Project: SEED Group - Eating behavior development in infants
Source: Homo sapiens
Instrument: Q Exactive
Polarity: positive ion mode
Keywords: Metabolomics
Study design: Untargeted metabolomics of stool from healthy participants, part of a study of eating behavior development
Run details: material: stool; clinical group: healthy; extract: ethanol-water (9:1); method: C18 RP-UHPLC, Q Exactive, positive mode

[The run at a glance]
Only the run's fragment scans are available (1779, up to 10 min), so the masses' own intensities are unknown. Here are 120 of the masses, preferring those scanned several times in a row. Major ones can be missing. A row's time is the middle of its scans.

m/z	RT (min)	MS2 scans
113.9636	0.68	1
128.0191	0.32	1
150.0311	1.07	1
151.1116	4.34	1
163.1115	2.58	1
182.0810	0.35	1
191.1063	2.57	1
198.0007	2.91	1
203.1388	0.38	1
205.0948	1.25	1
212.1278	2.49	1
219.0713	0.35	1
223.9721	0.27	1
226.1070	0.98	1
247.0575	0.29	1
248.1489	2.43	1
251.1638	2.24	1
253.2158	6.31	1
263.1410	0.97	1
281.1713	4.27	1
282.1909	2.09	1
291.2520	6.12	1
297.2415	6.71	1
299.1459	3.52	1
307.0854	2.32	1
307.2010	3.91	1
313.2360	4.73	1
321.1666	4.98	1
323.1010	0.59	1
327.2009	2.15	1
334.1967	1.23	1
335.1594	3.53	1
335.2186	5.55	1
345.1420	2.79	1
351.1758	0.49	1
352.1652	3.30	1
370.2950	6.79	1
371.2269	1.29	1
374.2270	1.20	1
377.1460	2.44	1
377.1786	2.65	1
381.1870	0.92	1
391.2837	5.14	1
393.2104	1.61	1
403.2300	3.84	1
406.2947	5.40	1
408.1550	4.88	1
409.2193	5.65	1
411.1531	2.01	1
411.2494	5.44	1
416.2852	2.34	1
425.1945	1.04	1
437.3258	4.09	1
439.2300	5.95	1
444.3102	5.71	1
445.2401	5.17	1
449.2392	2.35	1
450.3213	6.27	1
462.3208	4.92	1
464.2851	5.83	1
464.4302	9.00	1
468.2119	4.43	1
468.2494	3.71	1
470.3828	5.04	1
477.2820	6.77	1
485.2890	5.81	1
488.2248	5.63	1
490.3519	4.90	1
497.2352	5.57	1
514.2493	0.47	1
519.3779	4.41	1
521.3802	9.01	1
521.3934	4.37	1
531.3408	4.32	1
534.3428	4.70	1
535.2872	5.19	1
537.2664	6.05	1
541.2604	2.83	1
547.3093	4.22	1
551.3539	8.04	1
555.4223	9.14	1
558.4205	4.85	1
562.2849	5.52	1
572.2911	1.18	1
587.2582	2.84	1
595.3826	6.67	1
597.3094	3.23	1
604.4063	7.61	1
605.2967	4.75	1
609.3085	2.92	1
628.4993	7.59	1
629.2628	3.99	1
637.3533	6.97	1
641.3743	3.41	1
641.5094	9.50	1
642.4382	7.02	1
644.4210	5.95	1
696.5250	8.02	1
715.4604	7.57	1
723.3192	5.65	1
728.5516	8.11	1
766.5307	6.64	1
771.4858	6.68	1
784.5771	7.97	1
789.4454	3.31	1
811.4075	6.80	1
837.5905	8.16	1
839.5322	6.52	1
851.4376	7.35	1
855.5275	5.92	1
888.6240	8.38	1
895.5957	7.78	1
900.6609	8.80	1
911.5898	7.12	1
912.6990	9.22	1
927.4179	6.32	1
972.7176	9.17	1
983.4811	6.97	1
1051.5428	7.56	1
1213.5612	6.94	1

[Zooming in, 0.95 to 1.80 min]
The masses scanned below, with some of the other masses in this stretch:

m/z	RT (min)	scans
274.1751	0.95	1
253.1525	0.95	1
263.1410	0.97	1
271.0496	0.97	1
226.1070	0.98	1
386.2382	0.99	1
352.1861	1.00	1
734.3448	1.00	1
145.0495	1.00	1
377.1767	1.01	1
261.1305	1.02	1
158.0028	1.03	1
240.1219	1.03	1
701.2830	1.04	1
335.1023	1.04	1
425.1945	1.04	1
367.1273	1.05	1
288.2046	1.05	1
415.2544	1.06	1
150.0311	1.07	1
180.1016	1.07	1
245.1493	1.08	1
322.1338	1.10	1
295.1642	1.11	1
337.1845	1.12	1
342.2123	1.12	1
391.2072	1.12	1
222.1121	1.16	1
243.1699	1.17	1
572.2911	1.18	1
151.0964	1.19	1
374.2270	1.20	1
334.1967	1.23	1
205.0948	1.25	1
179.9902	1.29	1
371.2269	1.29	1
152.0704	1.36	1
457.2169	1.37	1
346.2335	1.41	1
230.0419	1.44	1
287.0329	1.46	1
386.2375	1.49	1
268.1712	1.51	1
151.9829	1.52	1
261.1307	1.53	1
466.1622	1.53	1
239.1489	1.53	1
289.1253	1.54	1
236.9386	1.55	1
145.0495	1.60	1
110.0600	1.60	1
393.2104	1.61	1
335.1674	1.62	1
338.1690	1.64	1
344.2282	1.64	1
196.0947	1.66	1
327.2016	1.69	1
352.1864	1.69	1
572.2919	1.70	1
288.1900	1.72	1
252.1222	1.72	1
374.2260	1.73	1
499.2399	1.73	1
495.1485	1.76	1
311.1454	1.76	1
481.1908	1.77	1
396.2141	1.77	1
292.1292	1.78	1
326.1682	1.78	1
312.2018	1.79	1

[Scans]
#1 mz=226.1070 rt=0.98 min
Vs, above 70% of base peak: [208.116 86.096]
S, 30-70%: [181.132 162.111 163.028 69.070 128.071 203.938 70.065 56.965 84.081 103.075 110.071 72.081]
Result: Ion formula probably C11H16NO4+. A better scan would help confirm this. Confidence 0.70.
Peak assignments:
- 128.071: C6H10NO2+ loss of C5H6O2
- 103.075: C5H11O2+
- 86.096: C5H12N+
- 84.081: C5H10N+
- 72.081: C4H10N+
- 70.065: C4H8N+
- 69.070: C5H9+

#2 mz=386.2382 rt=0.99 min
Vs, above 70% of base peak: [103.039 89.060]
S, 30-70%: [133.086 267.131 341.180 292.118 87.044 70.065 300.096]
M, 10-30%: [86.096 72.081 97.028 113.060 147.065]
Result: Ion formula probably C16H36NO9+. A better scan would help confirm this. Confidence 0.89.
Peak assignments:
- 341.180: C14H29O9+ loss of C2H7N
- 147.065: C6H11O4+
- 113.060: C6H9O2+
- 103.039: C4H7O3+
- 97.028: C5H5O2+
- 89.060: C4H9O2+
- 87.044: C4H7O2+

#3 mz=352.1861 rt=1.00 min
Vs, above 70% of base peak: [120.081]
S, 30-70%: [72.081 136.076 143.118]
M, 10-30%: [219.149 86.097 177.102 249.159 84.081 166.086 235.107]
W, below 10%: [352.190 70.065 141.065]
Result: Tentatively Val-Ala-Tyr, CC(NC(=O)C(N)C(C)C)C(=O)NC(Cc1ccc(O)cc1)C(=O)O or a related isomer (C17H25N3O5, [M+H]+). A better scan would help confirm this. Confidence 0.51.
Candidates for C17H25N3O5 [M+H]+, with the chance of each:
- Val-Ala-Tyr, CC(NC(=O)C(N)C(C)C)C(=O)NC(Cc1ccc(O)cc1)C(=O)O, p=0.32
- Ala-Val-Tyr, CC(N)C(=O)NC(C(=O)NC(Cc1ccc(O)cc1)C(=O)O)C(C)C, p=0.03
- none of these, p=0.65
Peak assignments:
- 352.190: C17H26N3O5+ precursor
- 249.159: C14H21N2O2+
- 235.107: C12H15N2O3+
- 219.149: C13H19N2O+
- 177.102: C10H13N2O+
- 166.086: C9H12NO2+
- 143.118: C7H15N2O+
- 141.065: C6H9N2O2+
- 136.076: C8H10NO+
- 120.081: C8H10N+
- 86.097: C5H12N+
- 84.081: C5H10N+
- 72.081: C4H10N+
- 70.065: C4H8N+

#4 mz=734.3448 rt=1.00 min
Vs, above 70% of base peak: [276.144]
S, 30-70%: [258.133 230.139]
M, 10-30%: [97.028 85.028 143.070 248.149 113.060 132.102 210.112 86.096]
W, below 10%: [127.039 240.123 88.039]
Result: Ion formula probably C30H56NO19+. Confidence 0.70.
Peak assignments:
- 276.144: C12H22NO6+
- 258.133: C12H20NO5+
- 248.149: C11H22NO5+
- 240.123: C12H18NO4+
- 230.139: C11H20NO4+
- 210.112: C11H16NO3+
- 143.070: C7H11O3+
- 132.102: C6H14NO2+
- 127.039: C6H7O3+
- 113.060: C6H9O2+
- 97.028: C5H5O2+
- 88.039: C3H6NO2+
- 86.096: C5H12N+
- 85.028: C4H5O2+

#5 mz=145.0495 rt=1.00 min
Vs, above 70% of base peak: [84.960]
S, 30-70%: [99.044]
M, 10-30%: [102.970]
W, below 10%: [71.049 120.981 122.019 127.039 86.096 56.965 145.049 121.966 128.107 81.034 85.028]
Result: Ion formula probably C6H9O4+. Much of the strong signal is not assigned to this ion.

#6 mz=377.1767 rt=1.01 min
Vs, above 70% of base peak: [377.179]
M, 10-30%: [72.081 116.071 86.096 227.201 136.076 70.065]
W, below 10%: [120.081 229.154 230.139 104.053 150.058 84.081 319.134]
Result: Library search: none. No confident formula. Fragments with one fitting formula: 136.076 C8H10NO+, 120.081 C8H10N+, 116.071 C5H10NO2+, 86.096 C5H12N+, 84.081 C5H10N+, 72.081 C4H10N+, 70.065 C4H8N+. Often a marker: 136.076 (tyrosine immonium), 120.081 (phenylalanine immonium), 86.096 (leucine or isoleucine immonium); isomers are possible.

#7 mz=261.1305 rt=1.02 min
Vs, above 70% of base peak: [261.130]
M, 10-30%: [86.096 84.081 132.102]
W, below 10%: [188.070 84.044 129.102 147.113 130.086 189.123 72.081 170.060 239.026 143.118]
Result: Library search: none. No confident formula. Fragments with one fitting formula: 86.096 C5H12N+, 84.081 C5H10N+, 84.044 C4H6NO+, 72.081 C4H10N+. Often a marker: 86.096 (leucine or isoleucine immonium), 84.081 (lysine or pipecolate immonium), 84.044 (glutamate or glutamine fragment); isomers are possible.

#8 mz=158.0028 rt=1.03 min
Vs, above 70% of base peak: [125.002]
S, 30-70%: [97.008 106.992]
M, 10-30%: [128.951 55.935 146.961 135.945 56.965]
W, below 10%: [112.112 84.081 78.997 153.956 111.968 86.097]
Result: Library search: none. No confident formula.

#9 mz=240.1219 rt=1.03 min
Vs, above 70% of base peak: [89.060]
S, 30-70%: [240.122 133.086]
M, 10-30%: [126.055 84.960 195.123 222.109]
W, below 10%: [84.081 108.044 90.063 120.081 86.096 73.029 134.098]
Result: Likely formula C12H17NO4 ([M+H]+, ion C12H18NO4+). Confidence 0.80.
Peak assignments:
- 240.122: C12H18NO4+ precursor
- 126.055: C6H8NO2+
- 120.081: C8H10N+
- 108.044: C6H6NO+
- 89.060: C4H9O2+
- 86.096: C5H12N+
- 84.081: C5H10N+
- 73.029: C3H5O2+

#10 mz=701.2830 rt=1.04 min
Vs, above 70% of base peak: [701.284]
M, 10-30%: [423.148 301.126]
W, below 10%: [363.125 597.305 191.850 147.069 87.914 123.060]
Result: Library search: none. Ranked ion formulas (unconfirmed): C43H40ClF2N4O+ 0.40.

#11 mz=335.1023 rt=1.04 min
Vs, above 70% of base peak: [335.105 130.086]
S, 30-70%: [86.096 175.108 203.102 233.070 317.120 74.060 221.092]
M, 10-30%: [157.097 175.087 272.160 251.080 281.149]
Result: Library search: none. No confident formula. Fragments with one fitting formula: 157.097 C7H13N2O2+, 86.096 C5H12N+, 74.060 C3H8NO+. Often a marker: 86.096 (leucine or isoleucine immonium); isomers are possible.

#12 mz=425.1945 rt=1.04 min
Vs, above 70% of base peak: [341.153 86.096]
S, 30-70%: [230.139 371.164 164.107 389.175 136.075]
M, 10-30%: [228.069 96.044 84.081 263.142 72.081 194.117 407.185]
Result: Ion formula probably C17H33N2O8S+. Confidence 0.57.
Peak assignments:
- 407.185: C17H31N2O7S+ loss of H2O
- 389.175: C17H29N2O6S+ loss of 2 H2O
- 371.164: C17H27N2O5S+ loss of 3 H2O
- 341.153: C16H25N2O4S+
- 263.142: C11H23N2O3S+
- 230.139: C11H20NO4+
- 228.069: C10H14NO3S+
- 194.117: C11H16NO2+
- 164.107: C10H14NO+
- 136.075: C8H10NO+
- 96.044: C5H6NO+
- 86.096: C5H12N+
- 84.081: C5H10N+
- 72.081: C4H10N+

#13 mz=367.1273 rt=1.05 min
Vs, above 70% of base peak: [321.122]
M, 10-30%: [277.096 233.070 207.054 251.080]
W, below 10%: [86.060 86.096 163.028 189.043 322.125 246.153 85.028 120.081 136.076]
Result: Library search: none. Ranked ion formulas (unconfirmed): C12H23N4O7S+ 0.21. Mass differences fit CH2O2 to 321.122. Fragments with one fitting formula: 120.081 C8H10N+, 86.096 C5H12N+, 86.060 C4H8NO+, 85.028 C4H5O2+.

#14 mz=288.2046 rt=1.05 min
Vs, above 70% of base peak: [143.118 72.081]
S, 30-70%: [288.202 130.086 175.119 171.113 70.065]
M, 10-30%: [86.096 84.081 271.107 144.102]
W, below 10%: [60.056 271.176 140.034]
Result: Likely formula C12H25N5O3 ([M+H]+, ion C12H26N5O3+). Confidence 0.72.
Peak assignments:
- 288.202: C12H26N5O3+ precursor
- 271.176: C12H23N4O3+ loss of NH3
- 175.119: C6H15N4O2+
- 171.113: C8H15N2O2+
- 144.102: C7H14NO2+
- 143.118: C7H15N2O+
- 140.034: C6H6NO3+
- 130.086: C6H12NO2+
- 86.096: C5H12N+
- 84.081: C5H10N+
- 72.081: C4H10N+
- 70.065: C4H8N+

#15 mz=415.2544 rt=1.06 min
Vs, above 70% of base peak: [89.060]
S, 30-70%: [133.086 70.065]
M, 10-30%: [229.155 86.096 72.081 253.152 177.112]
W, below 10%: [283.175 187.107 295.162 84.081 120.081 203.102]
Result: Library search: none. Ranked ion formulas (unconfirmed): C19H35N4O6+ 0.12. Fragments with one fitting formula: 120.081 C8H10N+, 89.060 C4H9O2+, 86.096 C5H12N+, 84.081 C5H10N+, 72.081 C4H10N+, 70.065 C4H8N+. Often a marker: 89.060 (polyethylene glycol unit), 86.096 (leucine or isoleucine immonium), 70.065 (proline immonium); isomers are possible.

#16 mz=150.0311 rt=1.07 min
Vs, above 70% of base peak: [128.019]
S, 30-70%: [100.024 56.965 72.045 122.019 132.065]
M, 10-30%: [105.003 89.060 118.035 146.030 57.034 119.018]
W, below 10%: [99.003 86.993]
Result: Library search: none. No confident formula. Fragments with one fitting formula: 89.060 C4H9O2+, 72.045 C3H6NO+, 57.034 C3H5O+. Often a marker: 89.060 (polyethylene glycol unit); isomers are possible.

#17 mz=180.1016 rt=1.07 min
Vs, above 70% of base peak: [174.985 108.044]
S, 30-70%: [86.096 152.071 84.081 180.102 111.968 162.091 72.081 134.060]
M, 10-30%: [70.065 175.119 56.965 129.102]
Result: Likely formula C10H13NO2 ([M+H]+, ion C10H14NO2+). Confidence 0.73.
Candidates for C10H13NO2 [M+H]+, with the chance of each:
- phenacetin, CCOc1ccc(NC(C)=O)cc1, p=0.13
- none of these, p=0.87
Peak assignments:
- 180.102: C10H14NO2+ precursor
- 162.091: C10H12NO+ loss of H2O
- 152.071: C8H10NO2+ loss of C2H4
- 134.060: C8H8NO+ loss of C2H6O
- 108.044: C6H6NO+ loss of C4H8O
- 84.081: C5H10N+ loss of C5H4O2
- 72.081: C4H10N+
- 70.065: C4H8N+

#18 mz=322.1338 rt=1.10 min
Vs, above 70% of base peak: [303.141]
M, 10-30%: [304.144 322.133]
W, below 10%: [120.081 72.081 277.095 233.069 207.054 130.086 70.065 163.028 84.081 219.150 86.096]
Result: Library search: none. No confident formula. Fragments with one fitting formula: 120.081 C8H10N+, 72.081 C4H10N+.

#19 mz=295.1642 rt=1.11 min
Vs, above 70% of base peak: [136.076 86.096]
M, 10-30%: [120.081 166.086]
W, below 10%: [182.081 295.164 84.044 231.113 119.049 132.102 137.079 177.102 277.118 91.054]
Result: Likely Ile-Tyr, CCC(C)C(N)C(=O)NC(Cc1ccc(O)cc1)C(=O)O or a close isomer (C15H22N2O4, [M+H]+). Confidence 0.74.
Peak assignments:
- 295.164: C15H23N2O4+ precursor
- 231.113: C13H15N2O2+
- 182.081: C9H12NO3+
- 166.086: C9H12NO2+
- 136.076: C8H10NO+
- 120.081: C8H10N+
- 119.049: C8H7O+
- 86.096: C5H12N+
- 84.044: C4H6NO+

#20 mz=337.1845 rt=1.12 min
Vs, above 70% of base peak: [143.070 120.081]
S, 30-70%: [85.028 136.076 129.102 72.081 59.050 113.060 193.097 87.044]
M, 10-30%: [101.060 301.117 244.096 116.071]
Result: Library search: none. No confident formula. Fragments with one fitting formula: 143.070 C7H11O3+, 136.076 C8H10NO+, 120.081 C8H10N+, 116.071 C5H10NO2+, 87.044 C4H7O2+, 85.028 C4H5O2+, 72.081 C4H10N+, 59.050 C3H7O+. Often a marker: 136.076 (tyrosine immonium), 120.081 (phenylalanine immonium); isomers are possible.

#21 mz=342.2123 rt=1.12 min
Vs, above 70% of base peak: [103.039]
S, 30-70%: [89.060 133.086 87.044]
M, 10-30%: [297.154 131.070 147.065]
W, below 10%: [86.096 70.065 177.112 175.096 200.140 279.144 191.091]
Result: Tentatively CCOC(=O)COCCOCCOCCOCCOCCO or a related isomer (C14H28O8, [M+NH4]+). Confidence 0.51.
Candidates for C14H28O8 [M+NH4]+, with the chance of each:
- CCOC(=O)COCCOCCOCCOCCOCCO, p=0.42
- none of these, p=0.58
Peak assignments:
- 297.154: C12H25O8+ loss of C2H7N
- 279.144: C12H23O7+
- 177.112: C8H17O4+
- 175.096: C8H15O4+
- 147.065: C6H11O4+
- 131.070: C6H11O3+
- 103.039: C4H7O3+
- 89.060: C4H9O2+
- 87.044: C4H7O2+

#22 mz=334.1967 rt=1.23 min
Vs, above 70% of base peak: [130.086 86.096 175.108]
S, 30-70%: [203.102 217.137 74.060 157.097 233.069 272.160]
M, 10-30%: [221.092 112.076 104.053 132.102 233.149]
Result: Tentatively Thr-Thr-Leu, CC(C)CC(NC(=O)C(NC(=O)C(N)C(C)O)C(C)O)C(=O)O or a related isomer (C14H27N3O6, [M+H]+). Confidence 0.51.
Candidates for C14H27N3O6 [M+H]+, with the chance of each:
- Thr-Thr-Leu, CC(C)CC(NC(=O)C(NC(=O)C(N)C(C)O)C(C)O)C(=O)O, p=0.14
- Thr-Thr-Ile, CCC(C)C(NC(=O)C(NC(=O)C(N)C(C)O)C(C)O)C(=O)O, p=0.11
- none of these, p=0.75
Peak assignments:
- 272.160: C12H22N3O4+ loss of C2H6O2
- 233.149: C10H21N2O4+
- 221.092: C11H13N2O3+
- 203.102: C8H15N2O4+
- 175.108: C7H15N2O3+
- 157.097: C7H13N2O2+
- 132.102: C6H14NO2+
- 130.086: C6H12NO2+
- 112.076: C6H10NO+
- 86.096: C5H12N+
- 74.060: C3H8NO+

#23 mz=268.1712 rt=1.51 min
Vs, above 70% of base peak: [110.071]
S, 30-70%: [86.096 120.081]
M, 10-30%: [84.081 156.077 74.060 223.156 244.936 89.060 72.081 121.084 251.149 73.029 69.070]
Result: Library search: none. No confident formula. Fragments with one fitting formula: 120.081 C8H10N+, 86.096 C5H12N+, 84.081 C5H10N+, 74.060 C3H8NO+, 72.081 C4H10N+, 69.070 C5H9+. Often a marker: 120.081 (phenylalanine immonium), 86.096 (leucine or isoleucine immonium), 84.081 (lysine or pipecolate immonium); isomers are possible.

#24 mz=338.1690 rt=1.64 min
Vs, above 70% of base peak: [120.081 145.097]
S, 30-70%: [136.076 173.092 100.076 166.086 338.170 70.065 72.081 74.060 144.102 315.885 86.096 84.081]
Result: Tentatively Thr-Ala-Phe, CC(NC(=O)C(N)C(C)O)C(=O)NC(Cc1ccccc1)C(=O)O or a related isomer (C16H23N3O5, [M+H]+). Confidence 0.51.
Candidates for C16H23N3O5 [M+H]+, with the chance of each:
- Thr-Ala-Phe, CC(NC(=O)C(N)C(C)O)C(=O)NC(Cc1ccccc1)C(=O)O, p=0.27
- Ala-Thr-Phe, CC(N)C(=O)NC(C(=O)NC(Cc1ccccc1)C(=O)O)C(C)O, p=0.05
- none of these, p=0.68
Peak assignments:
- 338.170: C16H24N3O5+ precursor
- 173.092: C7H13N2O3+
- 166.086: C9H12NO2+
- 145.097: C6H13N2O2+
- 144.102: C7H14NO2+
- 136.076: C8H10NO+
- 120.081: C8H10N+
- 100.076: C5H10NO+
- 86.096: C5H12N+
- 84.081: C5H10N+
- 74.060: C3H8NO+
- 72.081: C4H10N+
- 70.065: C4H8N+

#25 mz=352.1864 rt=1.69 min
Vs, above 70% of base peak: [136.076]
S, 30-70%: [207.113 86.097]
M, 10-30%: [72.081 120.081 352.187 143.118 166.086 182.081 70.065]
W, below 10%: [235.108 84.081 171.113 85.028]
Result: Likely formula C17H25N3O5 ([M+H]+, ion C17H26N3O5+). Confidence 0.94.
Peak assignments:
- 352.187: C17H26N3O5+ precursor
- 235.108: C12H15N2O3+
- 207.113: C11H15N2O2+
- 182.081: C9H12NO3+
- 171.113: C8H15N2O2+
- 166.086: C9H12NO2+
- 143.118: C7H15N2O+
- 136.076: C8H10NO+
- 120.081: C8H10N+
- 86.097: C5H12N+
- 85.028: C4H5O2+
- 84.081: C5H10N+
- 72.081: C4H10N+
- 70.065: C4H8N+

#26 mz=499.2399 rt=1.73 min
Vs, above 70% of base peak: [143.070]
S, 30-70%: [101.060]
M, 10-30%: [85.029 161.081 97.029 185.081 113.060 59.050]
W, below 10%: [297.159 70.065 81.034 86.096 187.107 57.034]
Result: Likely formula C21H38O13 ([M+H]+, ion C21H39O13+). Confidence 0.84.
Peak assignments:
- 185.081: C9H13O4+
- 161.081: C7H13O4+
- 143.070: C7H11O3+
- 113.060: C6H9O2+
- 101.060: C5H9O2+
- 97.029: C5H5O2+
- 85.029: C4H5O2+
- 81.034: C5H5O+
- 59.050: C3H7O+
- 57.034: C3H5O+

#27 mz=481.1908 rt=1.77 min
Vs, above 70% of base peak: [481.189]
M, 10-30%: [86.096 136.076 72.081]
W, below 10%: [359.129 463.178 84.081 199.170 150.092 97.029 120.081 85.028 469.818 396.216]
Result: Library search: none. No confident formula. Fragments with one fitting formula: 150.092 C9H12NO+, 136.076 C8H10NO+, 120.081 C8H10N+, 97.029 C5H5O2+, 86.096 C5H12N+, 85.028 C4H5O2+, 84.081 C5H10N+, 72.081 C4H10N+. Often a marker: 136.076 (tyrosine immonium), 120.081 (phenylalanine immonium), 86.096 (leucine or isoleucine immonium); isomers are possible.

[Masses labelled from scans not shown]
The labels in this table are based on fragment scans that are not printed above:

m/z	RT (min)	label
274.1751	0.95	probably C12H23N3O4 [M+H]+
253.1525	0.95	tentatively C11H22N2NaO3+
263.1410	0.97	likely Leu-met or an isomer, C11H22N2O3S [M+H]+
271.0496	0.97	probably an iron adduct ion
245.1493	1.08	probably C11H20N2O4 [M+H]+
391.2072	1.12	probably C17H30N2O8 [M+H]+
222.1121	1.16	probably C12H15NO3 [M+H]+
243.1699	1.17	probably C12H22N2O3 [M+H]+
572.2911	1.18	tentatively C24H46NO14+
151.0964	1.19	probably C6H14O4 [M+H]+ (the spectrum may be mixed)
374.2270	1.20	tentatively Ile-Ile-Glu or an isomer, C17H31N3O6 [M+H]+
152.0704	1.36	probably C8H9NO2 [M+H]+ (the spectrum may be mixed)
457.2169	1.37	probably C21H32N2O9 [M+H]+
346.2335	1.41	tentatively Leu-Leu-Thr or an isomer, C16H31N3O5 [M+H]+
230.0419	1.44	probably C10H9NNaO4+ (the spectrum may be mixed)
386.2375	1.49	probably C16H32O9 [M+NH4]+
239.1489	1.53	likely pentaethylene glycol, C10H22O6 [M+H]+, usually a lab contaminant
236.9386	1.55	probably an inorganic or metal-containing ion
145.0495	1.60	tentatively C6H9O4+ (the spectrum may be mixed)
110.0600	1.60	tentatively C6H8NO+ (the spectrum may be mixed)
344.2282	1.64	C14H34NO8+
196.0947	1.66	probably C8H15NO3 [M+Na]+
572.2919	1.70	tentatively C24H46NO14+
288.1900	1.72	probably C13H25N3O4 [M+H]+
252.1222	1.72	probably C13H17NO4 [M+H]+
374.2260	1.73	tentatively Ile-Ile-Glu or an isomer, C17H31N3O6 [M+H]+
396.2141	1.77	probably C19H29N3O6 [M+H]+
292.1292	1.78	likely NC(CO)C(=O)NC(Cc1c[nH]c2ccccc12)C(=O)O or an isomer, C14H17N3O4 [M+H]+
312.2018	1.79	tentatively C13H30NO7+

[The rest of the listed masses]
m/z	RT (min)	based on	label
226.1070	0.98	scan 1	tentatively C11H16NO4+
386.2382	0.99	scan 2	tentatively C16H36NO9+
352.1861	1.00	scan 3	tentatively Val-Ala-Tyr or an isomer, C17H25N3O5 [M+H]+
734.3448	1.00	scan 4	tentatively C30H56NO19+
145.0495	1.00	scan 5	tentatively C6H9O4+ (the spectrum may be mixed)
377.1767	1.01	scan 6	unknown
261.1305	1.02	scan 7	unknown
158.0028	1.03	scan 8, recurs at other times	unknown (perhaps background, or a peak's tail)
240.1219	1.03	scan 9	probably C12H17NO4 [M+H]+
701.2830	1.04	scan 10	unknown
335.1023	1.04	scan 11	unknown
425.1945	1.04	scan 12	tentatively C17H33N2O8S+
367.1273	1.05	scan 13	unknown
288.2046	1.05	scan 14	probably C12H25N5O3 [M+H]+
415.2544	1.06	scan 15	unknown
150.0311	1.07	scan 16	unknown
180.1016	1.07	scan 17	probably C10H13NO2 [M+H]+
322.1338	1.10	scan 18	unknown
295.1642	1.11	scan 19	likely Ile-Tyr or an isomer, C15H22N2O4 [M+H]+
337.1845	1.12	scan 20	unknown
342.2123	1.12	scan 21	tentatively CCOC(=O)COCCOCCOCCOCCOCCO or an isomer, C14H28O8 [M+NH4]+, usually a lab contaminant
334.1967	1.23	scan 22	tentatively Thr-Thr-Leu or an isomer, C14H27N3O6 [M+H]+
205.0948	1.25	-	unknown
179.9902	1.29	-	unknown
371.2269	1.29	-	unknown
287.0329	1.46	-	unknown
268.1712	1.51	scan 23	unknown
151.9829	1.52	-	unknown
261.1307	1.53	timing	probably [M+Na]+ of the molecule that gives 239.1489 (likely pentaethylene glycol), usually a lab contaminant
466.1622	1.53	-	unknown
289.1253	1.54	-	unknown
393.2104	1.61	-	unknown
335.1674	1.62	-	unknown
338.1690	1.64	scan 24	tentatively Thr-Ala-Phe or an isomer, C16H23N3O5 [M+H]+
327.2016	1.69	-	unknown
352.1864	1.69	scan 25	probably C17H25N3O5 [M+H]+
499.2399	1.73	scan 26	probably C21H38O13 [M+H]+
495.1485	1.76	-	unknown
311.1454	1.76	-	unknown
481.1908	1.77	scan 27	unknown
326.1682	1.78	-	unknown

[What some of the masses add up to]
- At 1.53 min, 2 masses probably come from one molecule, likely pentaethylene glycol (C10H22O6), usually a lab contaminant: 239.1489 [M+H]+ and 261.1307 [M+Na]+.